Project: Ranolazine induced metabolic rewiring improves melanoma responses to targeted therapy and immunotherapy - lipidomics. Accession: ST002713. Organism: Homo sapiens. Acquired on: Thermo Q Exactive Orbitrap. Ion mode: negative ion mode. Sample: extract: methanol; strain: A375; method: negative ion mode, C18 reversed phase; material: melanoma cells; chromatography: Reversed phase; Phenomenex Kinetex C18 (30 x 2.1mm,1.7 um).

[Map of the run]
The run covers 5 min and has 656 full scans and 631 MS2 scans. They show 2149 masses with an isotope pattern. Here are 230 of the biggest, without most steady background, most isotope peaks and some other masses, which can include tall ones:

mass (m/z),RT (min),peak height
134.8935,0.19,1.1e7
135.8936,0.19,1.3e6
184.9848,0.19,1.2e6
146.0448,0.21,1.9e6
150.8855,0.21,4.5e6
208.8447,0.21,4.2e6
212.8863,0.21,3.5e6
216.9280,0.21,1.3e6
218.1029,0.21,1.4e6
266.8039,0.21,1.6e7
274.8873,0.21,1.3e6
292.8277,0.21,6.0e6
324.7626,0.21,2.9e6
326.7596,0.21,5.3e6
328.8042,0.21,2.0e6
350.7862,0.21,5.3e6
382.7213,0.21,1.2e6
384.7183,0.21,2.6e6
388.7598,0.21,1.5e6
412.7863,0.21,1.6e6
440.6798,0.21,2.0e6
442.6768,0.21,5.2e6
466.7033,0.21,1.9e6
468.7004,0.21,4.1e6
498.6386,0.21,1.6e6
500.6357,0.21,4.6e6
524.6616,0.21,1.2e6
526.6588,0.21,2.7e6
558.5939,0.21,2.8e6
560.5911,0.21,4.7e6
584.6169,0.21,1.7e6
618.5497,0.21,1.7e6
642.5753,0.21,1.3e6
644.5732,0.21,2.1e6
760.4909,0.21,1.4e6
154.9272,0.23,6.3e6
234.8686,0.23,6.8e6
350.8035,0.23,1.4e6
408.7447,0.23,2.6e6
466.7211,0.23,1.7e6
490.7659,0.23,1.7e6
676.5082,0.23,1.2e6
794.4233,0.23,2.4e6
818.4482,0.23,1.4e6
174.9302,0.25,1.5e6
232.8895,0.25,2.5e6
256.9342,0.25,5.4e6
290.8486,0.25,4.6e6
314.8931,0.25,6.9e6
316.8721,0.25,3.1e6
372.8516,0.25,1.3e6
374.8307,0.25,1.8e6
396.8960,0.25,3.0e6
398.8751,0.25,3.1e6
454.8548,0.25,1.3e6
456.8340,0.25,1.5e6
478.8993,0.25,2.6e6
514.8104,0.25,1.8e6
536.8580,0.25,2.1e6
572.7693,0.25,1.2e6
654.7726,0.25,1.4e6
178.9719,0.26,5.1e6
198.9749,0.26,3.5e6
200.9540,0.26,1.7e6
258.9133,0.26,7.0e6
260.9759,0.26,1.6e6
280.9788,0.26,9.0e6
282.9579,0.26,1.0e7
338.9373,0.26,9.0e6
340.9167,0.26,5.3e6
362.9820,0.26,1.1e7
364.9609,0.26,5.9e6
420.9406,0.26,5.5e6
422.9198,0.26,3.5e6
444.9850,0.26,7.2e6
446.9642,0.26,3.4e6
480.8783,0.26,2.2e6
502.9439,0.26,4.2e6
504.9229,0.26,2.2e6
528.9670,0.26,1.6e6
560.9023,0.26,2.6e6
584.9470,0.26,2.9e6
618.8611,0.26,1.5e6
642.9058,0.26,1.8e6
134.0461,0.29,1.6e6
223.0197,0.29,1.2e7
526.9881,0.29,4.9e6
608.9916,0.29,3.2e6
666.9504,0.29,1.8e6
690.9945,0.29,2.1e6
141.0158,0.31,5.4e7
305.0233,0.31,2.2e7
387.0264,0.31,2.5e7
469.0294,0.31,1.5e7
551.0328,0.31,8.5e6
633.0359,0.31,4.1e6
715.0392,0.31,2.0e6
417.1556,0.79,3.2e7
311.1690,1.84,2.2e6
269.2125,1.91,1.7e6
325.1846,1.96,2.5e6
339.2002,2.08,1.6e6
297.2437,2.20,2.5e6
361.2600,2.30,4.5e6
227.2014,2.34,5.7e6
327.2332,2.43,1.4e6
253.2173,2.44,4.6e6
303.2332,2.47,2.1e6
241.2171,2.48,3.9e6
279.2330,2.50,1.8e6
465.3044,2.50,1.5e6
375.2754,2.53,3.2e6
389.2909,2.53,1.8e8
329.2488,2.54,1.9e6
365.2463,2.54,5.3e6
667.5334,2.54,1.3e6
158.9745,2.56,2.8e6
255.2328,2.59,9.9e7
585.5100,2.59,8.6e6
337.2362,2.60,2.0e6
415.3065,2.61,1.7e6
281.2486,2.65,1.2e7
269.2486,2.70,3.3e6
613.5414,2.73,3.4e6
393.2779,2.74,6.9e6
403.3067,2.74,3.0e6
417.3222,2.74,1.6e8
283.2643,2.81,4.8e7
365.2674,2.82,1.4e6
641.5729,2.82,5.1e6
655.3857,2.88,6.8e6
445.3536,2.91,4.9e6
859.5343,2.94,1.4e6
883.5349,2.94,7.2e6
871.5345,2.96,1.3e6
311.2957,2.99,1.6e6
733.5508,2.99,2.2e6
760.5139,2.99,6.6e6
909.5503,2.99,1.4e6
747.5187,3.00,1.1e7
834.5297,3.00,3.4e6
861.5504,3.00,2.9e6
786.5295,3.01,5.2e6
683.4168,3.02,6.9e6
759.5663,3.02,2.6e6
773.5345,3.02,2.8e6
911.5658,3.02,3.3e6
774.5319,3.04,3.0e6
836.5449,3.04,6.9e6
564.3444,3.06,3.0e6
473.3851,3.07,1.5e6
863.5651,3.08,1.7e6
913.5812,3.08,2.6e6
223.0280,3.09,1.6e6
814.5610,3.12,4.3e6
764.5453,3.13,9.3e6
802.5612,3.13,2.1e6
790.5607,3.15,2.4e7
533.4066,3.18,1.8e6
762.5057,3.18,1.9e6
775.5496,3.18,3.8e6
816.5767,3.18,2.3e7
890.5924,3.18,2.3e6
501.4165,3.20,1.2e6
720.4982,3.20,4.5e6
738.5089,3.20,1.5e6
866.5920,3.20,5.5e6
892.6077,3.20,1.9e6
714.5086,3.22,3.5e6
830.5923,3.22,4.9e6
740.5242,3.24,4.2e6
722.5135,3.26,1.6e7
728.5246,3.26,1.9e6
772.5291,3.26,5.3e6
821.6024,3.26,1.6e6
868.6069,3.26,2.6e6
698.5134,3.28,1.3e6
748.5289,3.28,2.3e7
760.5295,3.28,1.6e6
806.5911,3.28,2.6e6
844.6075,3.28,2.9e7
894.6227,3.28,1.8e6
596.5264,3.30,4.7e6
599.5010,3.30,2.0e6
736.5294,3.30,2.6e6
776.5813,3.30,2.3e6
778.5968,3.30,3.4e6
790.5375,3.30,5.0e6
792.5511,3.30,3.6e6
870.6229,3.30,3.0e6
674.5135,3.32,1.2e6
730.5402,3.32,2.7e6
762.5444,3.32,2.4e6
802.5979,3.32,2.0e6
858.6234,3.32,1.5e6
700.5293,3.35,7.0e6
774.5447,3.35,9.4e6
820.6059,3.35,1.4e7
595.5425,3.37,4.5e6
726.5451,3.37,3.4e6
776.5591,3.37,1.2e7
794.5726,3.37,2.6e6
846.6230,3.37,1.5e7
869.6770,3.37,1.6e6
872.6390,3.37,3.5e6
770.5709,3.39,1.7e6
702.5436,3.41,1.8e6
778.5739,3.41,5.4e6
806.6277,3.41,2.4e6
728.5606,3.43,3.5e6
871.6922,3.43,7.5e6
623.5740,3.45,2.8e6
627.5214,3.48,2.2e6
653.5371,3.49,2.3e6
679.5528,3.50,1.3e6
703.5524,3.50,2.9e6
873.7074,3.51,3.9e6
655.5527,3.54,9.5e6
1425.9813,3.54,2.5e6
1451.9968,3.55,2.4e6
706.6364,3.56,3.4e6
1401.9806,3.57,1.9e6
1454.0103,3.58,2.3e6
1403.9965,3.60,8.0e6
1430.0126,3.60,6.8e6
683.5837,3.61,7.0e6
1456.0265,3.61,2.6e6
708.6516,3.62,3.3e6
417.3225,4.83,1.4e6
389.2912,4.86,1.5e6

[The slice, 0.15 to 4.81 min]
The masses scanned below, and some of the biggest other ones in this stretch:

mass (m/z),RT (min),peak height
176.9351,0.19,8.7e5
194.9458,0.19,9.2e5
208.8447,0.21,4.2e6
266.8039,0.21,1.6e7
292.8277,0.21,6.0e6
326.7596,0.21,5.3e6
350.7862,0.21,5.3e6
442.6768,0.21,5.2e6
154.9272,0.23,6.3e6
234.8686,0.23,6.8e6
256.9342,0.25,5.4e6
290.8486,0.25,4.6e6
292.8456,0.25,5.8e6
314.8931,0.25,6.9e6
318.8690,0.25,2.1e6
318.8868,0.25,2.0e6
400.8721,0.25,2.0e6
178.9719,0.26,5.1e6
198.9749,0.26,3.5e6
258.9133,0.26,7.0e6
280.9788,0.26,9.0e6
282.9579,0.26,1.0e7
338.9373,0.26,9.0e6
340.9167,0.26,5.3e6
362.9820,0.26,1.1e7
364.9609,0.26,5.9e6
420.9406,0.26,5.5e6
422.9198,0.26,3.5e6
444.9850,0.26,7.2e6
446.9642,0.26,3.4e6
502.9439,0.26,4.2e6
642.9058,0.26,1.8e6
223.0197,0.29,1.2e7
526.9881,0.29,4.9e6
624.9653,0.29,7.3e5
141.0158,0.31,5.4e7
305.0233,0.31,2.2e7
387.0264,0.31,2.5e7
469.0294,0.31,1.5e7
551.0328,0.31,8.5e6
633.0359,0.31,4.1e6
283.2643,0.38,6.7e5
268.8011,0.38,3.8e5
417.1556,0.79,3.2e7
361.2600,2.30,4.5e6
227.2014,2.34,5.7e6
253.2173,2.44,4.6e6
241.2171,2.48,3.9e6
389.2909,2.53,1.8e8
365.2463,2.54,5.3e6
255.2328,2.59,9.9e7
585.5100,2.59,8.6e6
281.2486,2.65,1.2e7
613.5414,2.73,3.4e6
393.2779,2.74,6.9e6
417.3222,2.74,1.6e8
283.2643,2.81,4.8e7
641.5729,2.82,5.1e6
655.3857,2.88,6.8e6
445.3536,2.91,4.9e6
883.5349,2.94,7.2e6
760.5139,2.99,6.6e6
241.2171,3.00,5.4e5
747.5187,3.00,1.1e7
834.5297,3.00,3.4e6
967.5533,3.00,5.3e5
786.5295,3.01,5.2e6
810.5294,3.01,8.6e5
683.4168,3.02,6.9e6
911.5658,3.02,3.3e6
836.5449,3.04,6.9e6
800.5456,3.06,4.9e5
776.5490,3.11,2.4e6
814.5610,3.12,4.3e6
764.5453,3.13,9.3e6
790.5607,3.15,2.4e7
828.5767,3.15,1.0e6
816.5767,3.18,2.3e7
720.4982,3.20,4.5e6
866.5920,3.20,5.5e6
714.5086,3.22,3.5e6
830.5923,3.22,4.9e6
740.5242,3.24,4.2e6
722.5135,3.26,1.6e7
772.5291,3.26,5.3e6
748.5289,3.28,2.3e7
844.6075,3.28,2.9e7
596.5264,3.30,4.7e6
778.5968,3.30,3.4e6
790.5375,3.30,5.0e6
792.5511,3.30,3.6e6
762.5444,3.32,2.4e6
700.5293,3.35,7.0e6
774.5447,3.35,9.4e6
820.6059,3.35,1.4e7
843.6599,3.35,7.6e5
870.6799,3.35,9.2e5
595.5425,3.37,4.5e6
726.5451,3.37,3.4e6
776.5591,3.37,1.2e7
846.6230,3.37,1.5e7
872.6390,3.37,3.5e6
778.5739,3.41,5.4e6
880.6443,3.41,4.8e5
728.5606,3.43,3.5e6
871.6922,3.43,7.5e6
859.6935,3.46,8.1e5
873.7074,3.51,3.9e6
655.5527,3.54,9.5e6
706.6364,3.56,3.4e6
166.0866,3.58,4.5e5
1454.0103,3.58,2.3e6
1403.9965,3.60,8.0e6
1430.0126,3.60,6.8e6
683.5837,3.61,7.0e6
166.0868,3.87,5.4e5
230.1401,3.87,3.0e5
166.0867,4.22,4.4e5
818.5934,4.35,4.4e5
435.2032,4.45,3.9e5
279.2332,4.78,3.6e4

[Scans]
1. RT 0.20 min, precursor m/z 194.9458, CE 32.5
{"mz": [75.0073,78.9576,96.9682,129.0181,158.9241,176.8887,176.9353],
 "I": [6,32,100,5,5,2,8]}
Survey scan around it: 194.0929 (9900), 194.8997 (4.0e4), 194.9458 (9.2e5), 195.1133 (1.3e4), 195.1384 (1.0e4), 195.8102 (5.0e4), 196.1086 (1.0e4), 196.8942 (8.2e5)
Reads as inorganic or metal-containing ion.

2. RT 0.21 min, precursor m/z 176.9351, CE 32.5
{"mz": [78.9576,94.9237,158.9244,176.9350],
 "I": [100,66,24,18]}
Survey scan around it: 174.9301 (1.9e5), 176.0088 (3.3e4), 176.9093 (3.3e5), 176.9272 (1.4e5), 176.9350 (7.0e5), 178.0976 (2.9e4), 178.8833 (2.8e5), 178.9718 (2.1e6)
Reads as inorganic or metal-containing ion.

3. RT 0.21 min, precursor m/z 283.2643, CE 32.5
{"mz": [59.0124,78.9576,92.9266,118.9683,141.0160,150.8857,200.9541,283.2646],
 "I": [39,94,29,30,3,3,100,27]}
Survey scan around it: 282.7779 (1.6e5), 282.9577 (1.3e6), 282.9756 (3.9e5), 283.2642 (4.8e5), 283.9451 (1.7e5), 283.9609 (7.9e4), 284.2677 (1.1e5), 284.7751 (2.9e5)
Likely formula C18H36O2 ([M-H]-, ion C18H35O2-). Some main peaks are unassigned, so the spectrum may be mixed. The spectrum may be mixed.

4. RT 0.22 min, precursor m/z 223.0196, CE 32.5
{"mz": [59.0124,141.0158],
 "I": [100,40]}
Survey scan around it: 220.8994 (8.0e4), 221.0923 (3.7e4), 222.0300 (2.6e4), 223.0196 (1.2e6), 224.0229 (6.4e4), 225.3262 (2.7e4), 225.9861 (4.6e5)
Likely salt cluster ion: C6H9O6Na2-.

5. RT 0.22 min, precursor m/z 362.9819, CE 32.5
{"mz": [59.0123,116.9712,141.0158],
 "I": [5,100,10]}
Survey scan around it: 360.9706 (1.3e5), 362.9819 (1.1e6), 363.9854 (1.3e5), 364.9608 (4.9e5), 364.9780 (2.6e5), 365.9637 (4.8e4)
Likely salt cluster ion: C8H12O8ClNa4-.

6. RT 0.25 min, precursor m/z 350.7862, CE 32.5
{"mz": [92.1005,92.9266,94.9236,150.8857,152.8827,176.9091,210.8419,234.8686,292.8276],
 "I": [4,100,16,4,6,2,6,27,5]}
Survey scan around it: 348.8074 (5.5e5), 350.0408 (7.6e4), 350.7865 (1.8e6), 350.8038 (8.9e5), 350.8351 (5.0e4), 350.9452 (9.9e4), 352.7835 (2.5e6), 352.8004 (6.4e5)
Reads as inorganic or metal-containing ion.

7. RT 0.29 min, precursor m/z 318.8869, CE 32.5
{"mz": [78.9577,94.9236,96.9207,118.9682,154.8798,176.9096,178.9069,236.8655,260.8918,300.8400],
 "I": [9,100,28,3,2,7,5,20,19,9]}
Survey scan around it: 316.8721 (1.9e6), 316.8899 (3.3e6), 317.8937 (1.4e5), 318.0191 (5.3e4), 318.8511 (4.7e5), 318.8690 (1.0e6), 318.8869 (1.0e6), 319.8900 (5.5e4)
Reads as inorganic or metal-containing ion. The spectrum may be mixed.

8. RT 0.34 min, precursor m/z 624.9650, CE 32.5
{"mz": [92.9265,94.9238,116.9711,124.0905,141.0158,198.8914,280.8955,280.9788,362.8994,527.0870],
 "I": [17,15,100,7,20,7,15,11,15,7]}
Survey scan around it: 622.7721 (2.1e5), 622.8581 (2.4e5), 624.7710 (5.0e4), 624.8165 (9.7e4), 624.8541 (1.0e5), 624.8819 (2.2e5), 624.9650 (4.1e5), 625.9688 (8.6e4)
Reads as inorganic or metal-containing ion. The spectrum may be mixed.

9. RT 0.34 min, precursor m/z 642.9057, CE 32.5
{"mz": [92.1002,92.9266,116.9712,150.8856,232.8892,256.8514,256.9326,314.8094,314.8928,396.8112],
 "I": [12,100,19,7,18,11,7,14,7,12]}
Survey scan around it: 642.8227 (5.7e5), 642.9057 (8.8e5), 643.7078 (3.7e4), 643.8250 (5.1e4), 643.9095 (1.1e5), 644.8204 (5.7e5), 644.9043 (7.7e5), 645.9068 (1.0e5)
Reads as inorganic or metal-containing ion.

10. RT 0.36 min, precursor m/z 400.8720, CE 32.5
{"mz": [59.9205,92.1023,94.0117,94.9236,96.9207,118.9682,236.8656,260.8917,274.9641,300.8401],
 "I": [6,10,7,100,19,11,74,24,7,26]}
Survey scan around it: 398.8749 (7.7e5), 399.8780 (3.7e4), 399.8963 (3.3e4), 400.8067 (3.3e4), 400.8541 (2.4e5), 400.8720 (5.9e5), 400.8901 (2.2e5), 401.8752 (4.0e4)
Reads as inorganic or metal-containing ion.

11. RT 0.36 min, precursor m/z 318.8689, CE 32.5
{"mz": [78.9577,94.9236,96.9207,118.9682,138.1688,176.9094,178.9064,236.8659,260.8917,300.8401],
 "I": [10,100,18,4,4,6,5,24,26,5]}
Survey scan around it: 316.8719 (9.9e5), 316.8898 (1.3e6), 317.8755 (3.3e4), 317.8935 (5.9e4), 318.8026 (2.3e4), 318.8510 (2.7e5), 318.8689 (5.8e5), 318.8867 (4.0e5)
Reads as inorganic or metal-containing ion. The spectrum may be mixed.

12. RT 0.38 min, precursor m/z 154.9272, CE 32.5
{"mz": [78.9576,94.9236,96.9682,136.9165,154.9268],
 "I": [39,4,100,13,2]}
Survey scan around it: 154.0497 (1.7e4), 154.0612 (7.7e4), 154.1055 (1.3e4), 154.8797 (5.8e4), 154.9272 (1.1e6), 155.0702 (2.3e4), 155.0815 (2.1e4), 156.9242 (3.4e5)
Reads as inorganic or metal-containing ion.

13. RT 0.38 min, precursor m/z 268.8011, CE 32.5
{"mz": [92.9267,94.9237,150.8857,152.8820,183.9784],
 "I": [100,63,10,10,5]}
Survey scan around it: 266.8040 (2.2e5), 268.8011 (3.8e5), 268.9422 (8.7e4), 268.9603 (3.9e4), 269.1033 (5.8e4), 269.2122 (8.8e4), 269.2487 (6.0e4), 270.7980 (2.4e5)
Reads as inorganic or metal-containing ion.

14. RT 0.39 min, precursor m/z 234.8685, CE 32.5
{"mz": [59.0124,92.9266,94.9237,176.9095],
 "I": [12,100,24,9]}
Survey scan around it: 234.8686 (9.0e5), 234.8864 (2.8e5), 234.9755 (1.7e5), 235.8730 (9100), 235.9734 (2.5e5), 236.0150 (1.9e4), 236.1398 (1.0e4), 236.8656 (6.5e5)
Reads as inorganic or metal-containing ion.

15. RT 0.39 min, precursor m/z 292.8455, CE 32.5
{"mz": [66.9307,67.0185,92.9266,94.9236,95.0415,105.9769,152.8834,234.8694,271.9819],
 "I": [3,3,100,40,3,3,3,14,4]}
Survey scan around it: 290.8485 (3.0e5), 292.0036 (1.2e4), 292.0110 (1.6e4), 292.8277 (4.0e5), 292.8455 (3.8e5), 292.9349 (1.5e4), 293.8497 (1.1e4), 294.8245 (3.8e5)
Reads as inorganic or metal-containing ion. The spectrum may be mixed.

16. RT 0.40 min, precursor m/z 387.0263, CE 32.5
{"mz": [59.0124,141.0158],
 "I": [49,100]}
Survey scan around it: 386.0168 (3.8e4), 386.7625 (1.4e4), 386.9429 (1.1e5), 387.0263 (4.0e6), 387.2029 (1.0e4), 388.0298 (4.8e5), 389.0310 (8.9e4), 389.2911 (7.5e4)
Likely salt cluster ion: C10H15O10Na4-.

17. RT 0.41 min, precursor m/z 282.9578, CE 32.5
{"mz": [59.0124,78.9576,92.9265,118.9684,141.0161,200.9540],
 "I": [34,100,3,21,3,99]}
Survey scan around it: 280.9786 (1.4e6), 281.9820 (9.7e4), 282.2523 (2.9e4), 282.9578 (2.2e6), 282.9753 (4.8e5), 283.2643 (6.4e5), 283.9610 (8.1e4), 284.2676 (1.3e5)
Reads as inorganic or metal-containing ion.

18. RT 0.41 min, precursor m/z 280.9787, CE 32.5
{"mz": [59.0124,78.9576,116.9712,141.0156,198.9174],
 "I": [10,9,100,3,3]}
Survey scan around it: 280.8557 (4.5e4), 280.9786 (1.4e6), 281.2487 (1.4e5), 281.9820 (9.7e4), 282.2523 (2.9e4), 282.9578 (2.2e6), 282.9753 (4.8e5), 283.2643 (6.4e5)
Likely salt cluster ion: C6H9O6ClNa3-.

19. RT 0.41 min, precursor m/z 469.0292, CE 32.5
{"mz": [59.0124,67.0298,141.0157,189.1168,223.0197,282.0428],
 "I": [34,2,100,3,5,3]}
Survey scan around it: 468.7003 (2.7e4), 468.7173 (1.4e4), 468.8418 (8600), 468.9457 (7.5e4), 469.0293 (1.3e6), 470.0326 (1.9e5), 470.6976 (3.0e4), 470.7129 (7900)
Likely salt cluster ion: C12H18O12Na5-.

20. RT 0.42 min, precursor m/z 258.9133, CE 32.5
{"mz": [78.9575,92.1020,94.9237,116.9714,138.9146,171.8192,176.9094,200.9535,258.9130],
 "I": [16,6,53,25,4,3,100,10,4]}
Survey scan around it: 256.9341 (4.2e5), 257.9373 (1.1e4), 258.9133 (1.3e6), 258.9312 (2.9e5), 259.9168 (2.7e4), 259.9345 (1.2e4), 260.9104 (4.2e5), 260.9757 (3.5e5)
Reads as inorganic or metal-containing ion.

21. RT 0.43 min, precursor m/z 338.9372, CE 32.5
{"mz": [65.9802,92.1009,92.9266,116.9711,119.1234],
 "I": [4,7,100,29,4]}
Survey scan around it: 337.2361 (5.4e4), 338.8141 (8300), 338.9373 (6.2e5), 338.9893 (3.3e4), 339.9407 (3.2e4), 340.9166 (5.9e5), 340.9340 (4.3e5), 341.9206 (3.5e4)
Reads as inorganic or metal-containing ion. A better scan would help confirm this.

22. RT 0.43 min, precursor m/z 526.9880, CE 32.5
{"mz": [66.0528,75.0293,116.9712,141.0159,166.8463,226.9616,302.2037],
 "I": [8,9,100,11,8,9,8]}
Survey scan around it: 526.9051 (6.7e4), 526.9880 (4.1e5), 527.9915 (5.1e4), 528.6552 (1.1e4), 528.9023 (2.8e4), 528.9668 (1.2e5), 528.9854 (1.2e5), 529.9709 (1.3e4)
Reads as inorganic or metal-containing ion. A better scan would help confirm this.

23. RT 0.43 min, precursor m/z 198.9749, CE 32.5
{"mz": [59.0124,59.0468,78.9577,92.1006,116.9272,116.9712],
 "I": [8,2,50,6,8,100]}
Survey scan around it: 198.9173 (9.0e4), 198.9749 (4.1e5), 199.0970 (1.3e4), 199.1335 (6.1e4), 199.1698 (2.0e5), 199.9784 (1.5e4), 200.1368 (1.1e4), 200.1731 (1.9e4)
Reads as inorganic or metal-containing ion.

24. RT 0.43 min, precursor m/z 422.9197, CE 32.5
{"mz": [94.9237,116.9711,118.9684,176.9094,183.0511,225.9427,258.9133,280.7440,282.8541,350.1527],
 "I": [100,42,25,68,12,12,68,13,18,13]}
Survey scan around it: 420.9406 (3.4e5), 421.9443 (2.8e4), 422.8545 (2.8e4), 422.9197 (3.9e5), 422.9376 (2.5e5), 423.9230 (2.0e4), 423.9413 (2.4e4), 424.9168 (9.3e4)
Reads as inorganic or metal-containing ion.

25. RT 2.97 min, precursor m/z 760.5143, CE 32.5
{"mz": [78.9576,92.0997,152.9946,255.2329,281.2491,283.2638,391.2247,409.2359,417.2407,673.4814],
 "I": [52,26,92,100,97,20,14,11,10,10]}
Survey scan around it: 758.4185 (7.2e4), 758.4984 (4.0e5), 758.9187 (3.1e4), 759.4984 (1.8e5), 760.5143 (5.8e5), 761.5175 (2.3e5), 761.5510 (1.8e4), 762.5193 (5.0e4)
The fragments point to phosphatidylserine: PS 16:0_18:1, C40H76NO10P, [M-H]-.
Peaks:
- 673.4814: C37H70O8P- (C3H5NO2 lost)
- 417.2407: C21H38O6P-
- 409.2359: C19H38O7P-
- 391.2247: C19H36O6P-
- 283.2638: C18H35O2-
- 281.2491: C18H33O2-
- 255.2329: C16H31O2-

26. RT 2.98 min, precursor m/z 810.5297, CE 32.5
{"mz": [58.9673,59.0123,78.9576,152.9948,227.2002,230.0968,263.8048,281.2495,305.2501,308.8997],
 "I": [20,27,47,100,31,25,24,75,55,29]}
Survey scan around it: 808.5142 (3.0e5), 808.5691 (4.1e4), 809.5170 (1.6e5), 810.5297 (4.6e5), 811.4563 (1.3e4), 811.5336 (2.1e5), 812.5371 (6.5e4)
Likely formula C44H78NO10P ([M-H]-, ion C44H77NO10P-).

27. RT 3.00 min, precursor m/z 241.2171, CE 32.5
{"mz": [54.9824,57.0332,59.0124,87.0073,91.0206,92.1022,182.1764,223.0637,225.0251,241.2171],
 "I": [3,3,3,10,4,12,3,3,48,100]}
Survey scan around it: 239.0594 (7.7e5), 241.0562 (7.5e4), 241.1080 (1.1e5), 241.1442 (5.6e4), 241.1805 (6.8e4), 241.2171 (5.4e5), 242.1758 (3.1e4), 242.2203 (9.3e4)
Best ion formula, uncertain: C15H29O2-. May be an in-source fragment.

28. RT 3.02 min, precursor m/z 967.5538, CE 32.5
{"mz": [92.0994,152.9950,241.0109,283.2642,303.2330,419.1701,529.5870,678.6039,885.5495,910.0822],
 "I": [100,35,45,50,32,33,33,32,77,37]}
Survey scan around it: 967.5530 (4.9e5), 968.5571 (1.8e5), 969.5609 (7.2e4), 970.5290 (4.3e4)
Best ion formula, uncertain: C49H85NaO15P-. Another ion of the same compound would help confirm this.
Peaks:
- 419.1701: C22H27O8-
- 303.2330: C20H31O2-
- 283.2642: C18H35O2-

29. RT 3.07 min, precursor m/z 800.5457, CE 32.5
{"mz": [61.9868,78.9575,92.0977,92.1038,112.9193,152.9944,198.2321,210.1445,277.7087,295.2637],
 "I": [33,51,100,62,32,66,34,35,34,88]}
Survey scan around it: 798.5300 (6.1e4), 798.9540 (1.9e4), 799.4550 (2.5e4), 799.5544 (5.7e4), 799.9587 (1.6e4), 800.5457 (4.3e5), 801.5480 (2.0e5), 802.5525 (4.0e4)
Best ion formula, uncertain: C43H79NO10P-. Some main peaks are unassigned, so the spectrum may be mixed.

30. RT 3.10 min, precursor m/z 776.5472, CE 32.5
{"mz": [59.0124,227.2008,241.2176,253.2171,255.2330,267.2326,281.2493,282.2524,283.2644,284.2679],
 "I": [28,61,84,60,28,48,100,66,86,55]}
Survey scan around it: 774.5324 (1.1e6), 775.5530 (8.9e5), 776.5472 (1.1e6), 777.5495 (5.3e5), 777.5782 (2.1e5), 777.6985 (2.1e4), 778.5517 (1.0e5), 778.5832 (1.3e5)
Best ion formula, uncertain: C41H79NO10P-.
Peaks:
- 283.2644: C18H35O2-
- 281.2493: C18H33O2-
- 267.2326: C17H31O2-
- 255.2330: C16H31O2-
- 253.2171: C16H29O2-
- 241.2176: C15H29O2-
- 227.2008: C14H27O2-

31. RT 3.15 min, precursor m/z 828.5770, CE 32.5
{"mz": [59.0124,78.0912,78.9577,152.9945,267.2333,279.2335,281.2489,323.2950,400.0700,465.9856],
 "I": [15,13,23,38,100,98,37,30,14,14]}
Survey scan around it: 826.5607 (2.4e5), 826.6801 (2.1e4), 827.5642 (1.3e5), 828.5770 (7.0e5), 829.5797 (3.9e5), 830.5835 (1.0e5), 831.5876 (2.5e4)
Likely formula C44H82NO8P ([M+HCOO]-, ion C45H83NO10P-). Likely class: Glycerophospholipids.
Peaks:
- 323.2950: C21H39O2-
- 281.2489: C18H33O2-
- 279.2335: C18H31O2-
- 267.2333: C17H31O2-

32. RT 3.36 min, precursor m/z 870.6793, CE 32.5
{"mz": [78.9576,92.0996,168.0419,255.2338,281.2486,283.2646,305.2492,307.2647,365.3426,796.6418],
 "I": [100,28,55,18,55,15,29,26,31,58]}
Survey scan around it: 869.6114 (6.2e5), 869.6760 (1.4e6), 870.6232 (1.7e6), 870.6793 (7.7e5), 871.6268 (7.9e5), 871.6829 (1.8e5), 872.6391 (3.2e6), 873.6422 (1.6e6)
Ion formula C49H94N2O8P-; adduct and structure open. The selected precursor is its M+1 isotope peak. The spectrum may be mixed.

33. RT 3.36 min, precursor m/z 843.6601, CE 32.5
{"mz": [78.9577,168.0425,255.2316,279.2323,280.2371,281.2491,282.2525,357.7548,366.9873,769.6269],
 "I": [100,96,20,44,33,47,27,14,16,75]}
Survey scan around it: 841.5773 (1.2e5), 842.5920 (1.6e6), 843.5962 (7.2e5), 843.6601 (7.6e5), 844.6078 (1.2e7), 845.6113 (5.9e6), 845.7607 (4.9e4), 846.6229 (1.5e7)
Ion formula C47H92N2O8P-; adduct and structure open.

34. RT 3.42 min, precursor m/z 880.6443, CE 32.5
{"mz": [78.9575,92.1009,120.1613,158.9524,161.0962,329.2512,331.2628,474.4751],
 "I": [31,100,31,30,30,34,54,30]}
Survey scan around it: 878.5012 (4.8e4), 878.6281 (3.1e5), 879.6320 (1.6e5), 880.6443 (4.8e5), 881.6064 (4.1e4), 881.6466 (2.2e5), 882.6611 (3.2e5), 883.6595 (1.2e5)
Best ion formula, uncertain: C50H91NO9P-. Another ion of the same compound would help confirm this. Some main peaks are unassigned, so the spectrum may be mixed.

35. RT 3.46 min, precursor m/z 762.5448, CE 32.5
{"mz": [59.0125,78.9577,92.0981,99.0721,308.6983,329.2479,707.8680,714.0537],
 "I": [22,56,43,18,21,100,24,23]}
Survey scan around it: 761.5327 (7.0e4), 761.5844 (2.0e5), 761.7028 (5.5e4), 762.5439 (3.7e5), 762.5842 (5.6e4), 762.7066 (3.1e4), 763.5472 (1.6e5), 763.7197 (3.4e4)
Probably PC O-36:6, C44H78NO7P, as [M-H]-.

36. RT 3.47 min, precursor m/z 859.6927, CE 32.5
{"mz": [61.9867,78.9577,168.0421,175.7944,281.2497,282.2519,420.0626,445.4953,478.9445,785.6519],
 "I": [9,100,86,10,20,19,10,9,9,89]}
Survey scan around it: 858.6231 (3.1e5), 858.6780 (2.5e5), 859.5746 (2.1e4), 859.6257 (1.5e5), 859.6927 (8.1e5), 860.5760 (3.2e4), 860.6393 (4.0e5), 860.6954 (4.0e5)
Ion formula C48H96N2O8P-; adduct and structure open.
Peaks:
- 785.6519: C45H90N2O6P- (C3H6O2 lost)
- 168.0421: C4H11NO4P-

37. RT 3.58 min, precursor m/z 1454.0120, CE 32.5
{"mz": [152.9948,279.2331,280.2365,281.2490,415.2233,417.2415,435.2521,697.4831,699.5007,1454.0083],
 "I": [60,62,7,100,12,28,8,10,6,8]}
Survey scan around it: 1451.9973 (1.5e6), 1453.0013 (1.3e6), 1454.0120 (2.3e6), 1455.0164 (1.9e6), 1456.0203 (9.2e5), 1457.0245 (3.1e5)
Best ion formula, uncertain: C81H147O17P2-. This spectrum alone may not be enough to confirm it.
Peaks:
- 1454.0083: precursor
- 435.2521: C21H40O7P-
- 417.2415: C21H38O6P-
- 281.2490: C18H33O2-
- 279.2331: C18H31O2-

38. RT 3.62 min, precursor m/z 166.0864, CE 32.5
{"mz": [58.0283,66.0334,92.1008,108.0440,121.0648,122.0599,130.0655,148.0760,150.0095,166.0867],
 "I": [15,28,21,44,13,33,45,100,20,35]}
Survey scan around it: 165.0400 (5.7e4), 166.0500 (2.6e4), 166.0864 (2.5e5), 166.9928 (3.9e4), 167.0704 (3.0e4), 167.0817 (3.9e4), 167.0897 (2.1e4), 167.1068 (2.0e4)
Losses from the precursor: H2O to 148.0760, 2 H2O to 130.0655, CH3NO to 121.0648. No confident formula. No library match.

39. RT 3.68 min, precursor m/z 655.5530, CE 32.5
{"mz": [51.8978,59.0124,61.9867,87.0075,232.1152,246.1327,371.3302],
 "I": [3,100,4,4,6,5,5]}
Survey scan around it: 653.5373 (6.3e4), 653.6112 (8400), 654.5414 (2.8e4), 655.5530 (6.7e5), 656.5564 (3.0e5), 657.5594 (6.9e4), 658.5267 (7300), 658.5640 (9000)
Best ion formula, uncertain: C39H75O7-. A better scan would help confirm this.

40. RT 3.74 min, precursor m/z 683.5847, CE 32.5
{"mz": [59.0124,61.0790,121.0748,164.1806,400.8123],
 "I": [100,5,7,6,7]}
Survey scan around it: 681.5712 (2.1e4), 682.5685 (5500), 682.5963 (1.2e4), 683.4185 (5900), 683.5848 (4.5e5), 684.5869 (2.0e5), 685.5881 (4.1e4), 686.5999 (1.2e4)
Best ion formula, uncertain: C41H79O7-. A better scan would help confirm this.

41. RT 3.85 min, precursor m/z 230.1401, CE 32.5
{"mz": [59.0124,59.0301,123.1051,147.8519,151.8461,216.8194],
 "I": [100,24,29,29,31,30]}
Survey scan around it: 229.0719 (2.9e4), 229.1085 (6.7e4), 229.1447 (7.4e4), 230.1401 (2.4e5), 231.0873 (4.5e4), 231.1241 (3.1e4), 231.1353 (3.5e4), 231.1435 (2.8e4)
Best ion formula, uncertain: C11H20NO4-.

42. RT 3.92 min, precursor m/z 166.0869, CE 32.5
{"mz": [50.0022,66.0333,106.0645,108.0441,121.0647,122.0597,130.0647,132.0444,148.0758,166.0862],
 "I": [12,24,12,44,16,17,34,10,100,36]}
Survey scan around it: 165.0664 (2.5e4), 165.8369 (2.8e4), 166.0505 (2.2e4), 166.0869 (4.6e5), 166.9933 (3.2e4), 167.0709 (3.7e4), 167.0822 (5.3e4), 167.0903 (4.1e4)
Losses from the precursor: H2O to 148.0758, 2 H2O to 130.0647, CH3NO to 121.0647, C2H4O2 to 106.0645. No confident formula. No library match.

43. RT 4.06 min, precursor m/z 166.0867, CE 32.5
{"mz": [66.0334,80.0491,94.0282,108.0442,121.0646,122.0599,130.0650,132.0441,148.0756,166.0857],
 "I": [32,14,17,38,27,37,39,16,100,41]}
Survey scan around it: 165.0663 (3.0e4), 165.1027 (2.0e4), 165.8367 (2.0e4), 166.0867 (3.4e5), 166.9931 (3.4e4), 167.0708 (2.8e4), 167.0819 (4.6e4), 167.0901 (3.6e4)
Losses from the precursor: H2O to 148.0756, 2 H2O to 130.0650, CH3NO to 121.0646. No confident formula. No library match.

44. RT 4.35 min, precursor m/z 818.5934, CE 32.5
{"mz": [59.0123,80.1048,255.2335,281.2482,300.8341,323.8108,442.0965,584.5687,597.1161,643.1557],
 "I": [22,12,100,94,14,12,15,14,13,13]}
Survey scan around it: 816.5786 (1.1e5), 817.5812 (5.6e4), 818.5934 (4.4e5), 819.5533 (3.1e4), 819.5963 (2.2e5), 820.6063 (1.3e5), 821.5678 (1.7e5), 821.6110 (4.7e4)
Likely formula C42H82NO8P ([M+CH3COO]-, ion C44H85NO10P-).

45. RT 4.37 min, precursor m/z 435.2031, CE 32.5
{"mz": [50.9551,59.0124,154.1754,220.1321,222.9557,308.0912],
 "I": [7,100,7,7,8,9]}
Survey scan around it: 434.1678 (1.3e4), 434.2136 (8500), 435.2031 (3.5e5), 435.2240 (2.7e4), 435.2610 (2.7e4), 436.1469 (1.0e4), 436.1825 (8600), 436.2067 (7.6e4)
Best ion formula, uncertain: C23H31O8-.

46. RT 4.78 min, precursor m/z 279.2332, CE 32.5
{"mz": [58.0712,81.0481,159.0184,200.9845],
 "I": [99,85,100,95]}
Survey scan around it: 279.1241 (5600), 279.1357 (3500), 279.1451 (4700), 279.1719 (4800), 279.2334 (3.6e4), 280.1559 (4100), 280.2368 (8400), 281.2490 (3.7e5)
Best ion formula, uncertain: C18H31O2-. Some main peaks are unassigned, so the spectrum may be mixed.

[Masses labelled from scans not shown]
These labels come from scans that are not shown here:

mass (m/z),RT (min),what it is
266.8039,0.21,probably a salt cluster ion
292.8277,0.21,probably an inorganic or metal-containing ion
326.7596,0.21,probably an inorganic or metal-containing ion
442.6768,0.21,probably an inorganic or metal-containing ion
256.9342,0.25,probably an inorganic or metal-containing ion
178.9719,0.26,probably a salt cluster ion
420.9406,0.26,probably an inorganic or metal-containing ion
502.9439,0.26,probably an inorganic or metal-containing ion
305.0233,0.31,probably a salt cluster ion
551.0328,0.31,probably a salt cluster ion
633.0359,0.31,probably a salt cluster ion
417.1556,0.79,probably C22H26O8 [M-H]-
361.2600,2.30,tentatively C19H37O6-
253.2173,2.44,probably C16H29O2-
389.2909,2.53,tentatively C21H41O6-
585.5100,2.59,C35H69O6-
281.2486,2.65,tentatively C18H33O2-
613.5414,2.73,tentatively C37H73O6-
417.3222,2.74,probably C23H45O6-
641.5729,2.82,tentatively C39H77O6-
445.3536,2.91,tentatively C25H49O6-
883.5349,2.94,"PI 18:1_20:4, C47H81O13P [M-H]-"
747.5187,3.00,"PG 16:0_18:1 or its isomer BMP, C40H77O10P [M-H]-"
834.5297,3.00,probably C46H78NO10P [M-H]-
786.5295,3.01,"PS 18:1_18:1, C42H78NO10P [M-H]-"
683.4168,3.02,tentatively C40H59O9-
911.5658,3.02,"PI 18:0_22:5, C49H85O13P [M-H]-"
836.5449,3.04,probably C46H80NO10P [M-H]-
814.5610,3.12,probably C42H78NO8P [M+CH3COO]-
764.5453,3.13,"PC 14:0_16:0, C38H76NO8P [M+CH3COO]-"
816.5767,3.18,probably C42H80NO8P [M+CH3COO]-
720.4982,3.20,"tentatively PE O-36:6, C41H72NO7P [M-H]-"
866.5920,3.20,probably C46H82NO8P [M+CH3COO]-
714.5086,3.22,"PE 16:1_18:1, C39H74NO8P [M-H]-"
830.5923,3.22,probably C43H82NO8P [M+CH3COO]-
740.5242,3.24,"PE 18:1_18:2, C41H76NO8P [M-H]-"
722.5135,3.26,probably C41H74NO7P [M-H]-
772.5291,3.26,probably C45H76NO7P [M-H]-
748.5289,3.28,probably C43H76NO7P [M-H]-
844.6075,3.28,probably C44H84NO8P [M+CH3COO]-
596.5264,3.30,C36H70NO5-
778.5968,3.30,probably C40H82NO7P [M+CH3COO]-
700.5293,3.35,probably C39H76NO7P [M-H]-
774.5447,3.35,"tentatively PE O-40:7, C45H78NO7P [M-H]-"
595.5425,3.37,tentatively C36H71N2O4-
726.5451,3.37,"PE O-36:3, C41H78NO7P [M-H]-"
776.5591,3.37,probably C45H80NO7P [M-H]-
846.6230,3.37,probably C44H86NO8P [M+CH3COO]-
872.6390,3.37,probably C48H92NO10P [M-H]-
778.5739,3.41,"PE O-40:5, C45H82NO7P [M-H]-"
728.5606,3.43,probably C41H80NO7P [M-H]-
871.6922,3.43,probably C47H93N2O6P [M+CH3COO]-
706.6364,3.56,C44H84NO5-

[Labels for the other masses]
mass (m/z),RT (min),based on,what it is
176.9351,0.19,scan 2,probably an inorganic or metal-containing ion
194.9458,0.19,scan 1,probably an inorganic or metal-containing ion
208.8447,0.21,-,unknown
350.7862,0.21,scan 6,probably an inorganic or metal-containing ion
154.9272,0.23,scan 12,probably an inorganic or metal-containing ion
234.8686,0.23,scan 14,probably an inorganic or metal-containing ion
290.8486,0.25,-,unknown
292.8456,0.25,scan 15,probably an inorganic or metal-containing ion
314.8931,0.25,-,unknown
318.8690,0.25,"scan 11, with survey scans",probably an isotope peak of 316.8721
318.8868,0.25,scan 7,probably an inorganic or metal-containing ion
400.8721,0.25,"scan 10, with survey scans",probably an isotope peak of 398.8751
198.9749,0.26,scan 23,probably an inorganic or metal-containing ion
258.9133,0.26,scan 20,probably an inorganic or metal-containing ion
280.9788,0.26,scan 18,probably a salt cluster ion
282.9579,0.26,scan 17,probably an inorganic or metal-containing ion
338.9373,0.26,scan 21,probably an inorganic or metal-containing ion
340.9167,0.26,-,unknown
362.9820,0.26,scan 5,probably a salt cluster ion
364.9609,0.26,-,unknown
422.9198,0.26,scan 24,probably an inorganic or metal-containing ion
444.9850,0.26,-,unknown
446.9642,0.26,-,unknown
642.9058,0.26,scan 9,probably an inorganic or metal-containing ion
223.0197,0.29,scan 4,probably a salt cluster ion
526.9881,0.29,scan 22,probably an inorganic or metal-containing ion
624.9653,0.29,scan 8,probably an inorganic or metal-containing ion
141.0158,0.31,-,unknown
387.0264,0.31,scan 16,probably a salt cluster ion
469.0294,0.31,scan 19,probably a salt cluster ion
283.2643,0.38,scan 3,probably C18H36O2 [M-H]- (the spectrum may be mixed)
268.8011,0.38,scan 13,probably an inorganic or metal-containing ion
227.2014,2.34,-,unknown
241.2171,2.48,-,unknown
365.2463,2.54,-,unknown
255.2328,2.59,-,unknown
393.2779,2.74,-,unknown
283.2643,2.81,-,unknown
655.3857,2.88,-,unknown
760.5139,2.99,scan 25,"PS 16:0_18:1, C40H76NO10P [M-H]-"
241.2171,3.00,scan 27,tentatively C15H29O2-
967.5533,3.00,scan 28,tentatively C49H85NaO15P-
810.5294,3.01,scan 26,probably C44H78NO10P [M-H]-
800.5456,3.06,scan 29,tentatively C43H79NO10P- (the spectrum may be mixed)
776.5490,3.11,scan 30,tentatively C41H79NO10P-
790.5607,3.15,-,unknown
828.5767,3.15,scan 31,probably C44H82NO8P [M+HCOO]-
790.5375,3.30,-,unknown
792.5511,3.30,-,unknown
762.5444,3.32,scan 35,"likely PC O-36:6, C44H78NO7P [M-H]-"
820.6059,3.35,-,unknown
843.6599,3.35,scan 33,probably C47H92N2O8P-
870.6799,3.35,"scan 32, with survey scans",probably an isotope peak of 869.6770
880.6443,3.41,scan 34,tentatively C50H91NO9P- (the spectrum may be mixed)
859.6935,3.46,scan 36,C48H96N2O8P-
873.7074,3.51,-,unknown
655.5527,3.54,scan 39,tentatively C39H75O7-
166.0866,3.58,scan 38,unknown
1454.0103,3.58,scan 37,tentatively C81H147O17P2-
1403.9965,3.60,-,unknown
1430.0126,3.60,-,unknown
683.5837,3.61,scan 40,tentatively C41H79O7-
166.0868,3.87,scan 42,unknown
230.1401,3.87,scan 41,tentatively C11H20NO4-
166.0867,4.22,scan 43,unknown
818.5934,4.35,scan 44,probably C42H82NO8P [M+CH3COO]-
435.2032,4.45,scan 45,tentatively C23H31O8-
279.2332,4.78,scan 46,tentatively C18H31O2- (the spectrum may be mixed)